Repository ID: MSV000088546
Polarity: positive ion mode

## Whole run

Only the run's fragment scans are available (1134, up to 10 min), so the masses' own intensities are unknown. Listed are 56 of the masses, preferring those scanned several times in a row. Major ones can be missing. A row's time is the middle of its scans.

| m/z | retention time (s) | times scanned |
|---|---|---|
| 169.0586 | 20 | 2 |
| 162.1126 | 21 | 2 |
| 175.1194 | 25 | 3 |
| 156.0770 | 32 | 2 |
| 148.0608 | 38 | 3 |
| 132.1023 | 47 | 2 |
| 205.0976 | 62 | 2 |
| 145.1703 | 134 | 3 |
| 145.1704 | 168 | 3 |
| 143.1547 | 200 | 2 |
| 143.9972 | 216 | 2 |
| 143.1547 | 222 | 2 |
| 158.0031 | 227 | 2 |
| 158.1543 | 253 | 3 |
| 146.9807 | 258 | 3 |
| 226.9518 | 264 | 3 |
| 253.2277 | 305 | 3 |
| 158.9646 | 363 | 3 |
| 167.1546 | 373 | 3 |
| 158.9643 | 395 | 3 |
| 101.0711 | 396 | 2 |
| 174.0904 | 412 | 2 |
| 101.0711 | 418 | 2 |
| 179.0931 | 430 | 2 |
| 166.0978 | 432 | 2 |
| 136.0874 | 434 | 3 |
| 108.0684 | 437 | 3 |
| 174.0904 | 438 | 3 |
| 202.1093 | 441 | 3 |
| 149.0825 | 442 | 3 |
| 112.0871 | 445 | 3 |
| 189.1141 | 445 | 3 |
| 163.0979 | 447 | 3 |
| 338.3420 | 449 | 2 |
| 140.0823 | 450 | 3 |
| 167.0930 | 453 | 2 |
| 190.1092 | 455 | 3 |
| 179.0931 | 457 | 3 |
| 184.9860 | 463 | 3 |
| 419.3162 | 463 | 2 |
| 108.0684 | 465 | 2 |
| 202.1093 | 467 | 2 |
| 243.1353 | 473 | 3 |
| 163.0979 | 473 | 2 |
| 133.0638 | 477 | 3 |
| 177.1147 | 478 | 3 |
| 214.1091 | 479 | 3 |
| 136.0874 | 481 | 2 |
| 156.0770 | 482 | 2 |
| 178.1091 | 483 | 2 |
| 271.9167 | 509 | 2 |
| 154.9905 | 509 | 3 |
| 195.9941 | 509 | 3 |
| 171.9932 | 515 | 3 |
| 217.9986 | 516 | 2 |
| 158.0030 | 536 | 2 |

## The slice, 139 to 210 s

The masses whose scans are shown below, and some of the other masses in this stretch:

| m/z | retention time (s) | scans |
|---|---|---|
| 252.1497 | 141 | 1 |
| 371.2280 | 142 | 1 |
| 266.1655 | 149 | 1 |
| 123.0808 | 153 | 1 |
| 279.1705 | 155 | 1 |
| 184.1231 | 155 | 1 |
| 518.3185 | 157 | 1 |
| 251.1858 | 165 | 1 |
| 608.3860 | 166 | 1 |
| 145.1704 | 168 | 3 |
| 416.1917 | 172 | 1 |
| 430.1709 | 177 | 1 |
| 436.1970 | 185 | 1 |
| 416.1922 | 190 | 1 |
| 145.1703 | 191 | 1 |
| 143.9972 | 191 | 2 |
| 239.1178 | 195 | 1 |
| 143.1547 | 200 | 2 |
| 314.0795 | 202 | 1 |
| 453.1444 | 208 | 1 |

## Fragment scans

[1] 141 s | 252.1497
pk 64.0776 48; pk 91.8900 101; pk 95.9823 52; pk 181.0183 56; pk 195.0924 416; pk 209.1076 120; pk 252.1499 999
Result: [M+H]+ of C16H17N3; best candidate, uncertain: N-demethylmirtazapine, c1ccc2c(c1)Cc1cccnc1N1CCNCC21. Confidence 0.59.
Structure candidates for C16H17N3 [M+H]+, most likely first:
- N-demethylmirtazapine, c1ccc2c(c1)Cc1cccnc1N1CCNCC21 59%
- Cc1cc2c3ccccc3nc-2c2n1C(C)NCC2 8%
- other 33%
Annotated peaks:
- 252.1499 = C16H18N3+ (precursor)
- 209.1076 = C14H13N2+ loss of C2H5N
- 195.0924 = C13H11N2+ loss of C3H7N

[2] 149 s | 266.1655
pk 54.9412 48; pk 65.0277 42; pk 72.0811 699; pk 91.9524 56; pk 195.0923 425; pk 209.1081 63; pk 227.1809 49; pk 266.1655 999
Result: [M+H]+ of C17H19N3, probably Mirtazapine, CN1CCN2c3ncccc3Cc3ccccc3C2C1. Confidence 0.79.
Structure candidates for C17H19N3 [M+H]+, most likely first:
- Mirtazapine, CN1CCN2c3ncccc3Cc3ccccc3C2C1 79%
- CC1CN2c3cccnc3Cc3ccccc3C2CN1 6%
- other 15%
Annotated peaks:
- 266.1655 = C17H20N3+ (precursor)
- 209.1081 = C14H13N2+ loss of C3H7N
- 195.0923 = C13H11N2+ loss of C4H9N
- 72.0811 = C4H10N+ loss of C13H10N2

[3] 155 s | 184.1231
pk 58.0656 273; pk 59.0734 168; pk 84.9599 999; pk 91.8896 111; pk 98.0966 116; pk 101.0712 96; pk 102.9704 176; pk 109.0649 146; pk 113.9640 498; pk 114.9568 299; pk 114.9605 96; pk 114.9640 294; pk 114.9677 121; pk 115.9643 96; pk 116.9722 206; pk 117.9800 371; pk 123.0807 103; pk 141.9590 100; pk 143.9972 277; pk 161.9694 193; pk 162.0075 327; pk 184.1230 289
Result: Not annotated.

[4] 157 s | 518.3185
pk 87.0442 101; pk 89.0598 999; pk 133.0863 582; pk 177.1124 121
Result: Ion C22H48NO12+, likely [M+NH4]+ of C22H44O12; structure open. Confidence 0.85.
Structure candidates, most likely first:
- COC(=O)CCOCCOCCOCCOCCOCCOCCOCCOCCOCCO as [M+NH4]+ 23%
- NOCCOCCOCCOCCOCCOCCOCCOCCOCCOCCOCCO as [M+H]+ 22%
- other 55%
Annotated peaks:
- 177.1124 = C8H17O4+
- 133.0863 = C6H13O3+
- 89.0598 = C4H9O2+
- 87.0442 = C4H7O2+

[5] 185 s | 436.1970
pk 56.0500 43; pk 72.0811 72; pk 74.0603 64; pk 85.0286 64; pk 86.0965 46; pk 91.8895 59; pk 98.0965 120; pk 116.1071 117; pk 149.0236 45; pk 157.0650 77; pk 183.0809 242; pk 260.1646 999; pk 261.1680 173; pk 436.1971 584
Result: Likely Propranolol glucuronide, CC(C)NCC(COc1cccc2ccccc12)OC1OC(C(=O)O)C(O)C(O)C1O or a close isomer (C22H29NO8, [M+H]+). Confidence 0.70.
Annotated peaks:
- 436.1971 = C22H30NO8+ (precursor)
- 260.1646 = C16H22NO2+ loss of C6H8O6
- 183.0809 = C13H11O+
- 157.0650 = C11H9O+
- 149.0236 = C8H5O3+
- 116.1071 = C6H14NO+
- 98.0965 = C6H12N+
- 86.0965 = C5H12N+
- 85.0286 = C4H5O2+
- 74.0603 = C3H8NO+
- 72.0811 = C4H10N+
- 56.0500 = C3H6N+

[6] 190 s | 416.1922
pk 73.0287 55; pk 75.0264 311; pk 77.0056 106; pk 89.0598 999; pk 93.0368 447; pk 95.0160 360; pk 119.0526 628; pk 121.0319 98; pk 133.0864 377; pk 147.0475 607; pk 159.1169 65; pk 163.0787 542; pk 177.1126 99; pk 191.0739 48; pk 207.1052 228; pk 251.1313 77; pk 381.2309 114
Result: Composition C19H30NO9+; not identified further. A better scan would help confirm this. Much of the strong signal is not assigned to this ion.

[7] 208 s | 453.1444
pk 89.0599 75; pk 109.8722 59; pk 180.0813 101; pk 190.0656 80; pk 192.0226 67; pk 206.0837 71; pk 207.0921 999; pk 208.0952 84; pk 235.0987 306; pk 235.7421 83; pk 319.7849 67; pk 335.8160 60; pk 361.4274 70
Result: Ion C22H22ClN6O3+, likely [M+H]+ of C22H21ClN6O3; structure open. Confidence 0.89.
Structure candidates for C22H21ClN6O3 [M+H]+, most likely first:
- CC(O)CCc1nc(Cl)c(C(=O)O)n1Cc1ccc(-c2ccccc2-c2nn[nH]n2)cc1 (in silico) 9%
- CCCC(O)c1nc(Cl)c(C(=O)O)n1Cc1ccc(-c2ccccc2-c2nn[nH]n2)cc1 (in silico) 3%
- other 88%
Annotated peaks:
- 235.0987 = C14H11N4+
- 207.0921 = C14H11N2+
- 190.0656 = C14H8N+
- 180.0813 = C13H10N+

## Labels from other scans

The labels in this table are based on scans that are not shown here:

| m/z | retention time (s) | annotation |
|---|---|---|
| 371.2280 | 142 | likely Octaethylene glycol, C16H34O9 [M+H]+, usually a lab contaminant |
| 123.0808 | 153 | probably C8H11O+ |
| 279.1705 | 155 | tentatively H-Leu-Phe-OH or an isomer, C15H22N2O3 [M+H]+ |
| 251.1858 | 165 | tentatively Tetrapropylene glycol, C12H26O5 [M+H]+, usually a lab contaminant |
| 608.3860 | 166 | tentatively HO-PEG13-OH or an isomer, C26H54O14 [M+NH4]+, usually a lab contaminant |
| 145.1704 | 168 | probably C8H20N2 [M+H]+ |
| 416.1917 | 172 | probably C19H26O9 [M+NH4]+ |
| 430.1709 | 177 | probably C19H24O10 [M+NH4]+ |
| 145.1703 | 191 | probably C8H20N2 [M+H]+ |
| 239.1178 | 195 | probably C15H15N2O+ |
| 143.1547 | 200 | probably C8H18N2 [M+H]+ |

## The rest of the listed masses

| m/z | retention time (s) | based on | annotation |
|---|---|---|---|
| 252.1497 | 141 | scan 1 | tentatively N-demethylmirtazapine, C16H17N3 [M+H]+ |
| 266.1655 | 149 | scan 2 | likely Mirtazapine, C17H19N3 [M+H]+ |
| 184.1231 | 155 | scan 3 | unknown |
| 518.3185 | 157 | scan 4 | probably C22H44O12 [M+NH4]+ |
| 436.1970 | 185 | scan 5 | likely Propranolol glucuronide or an isomer, C22H29NO8 [M+H]+ |
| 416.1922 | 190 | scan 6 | probably C19H30NO9+ (the spectrum may be mixed) |
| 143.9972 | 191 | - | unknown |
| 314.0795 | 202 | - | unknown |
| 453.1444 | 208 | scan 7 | probably C22H21ClN6O3 [M+H]+ |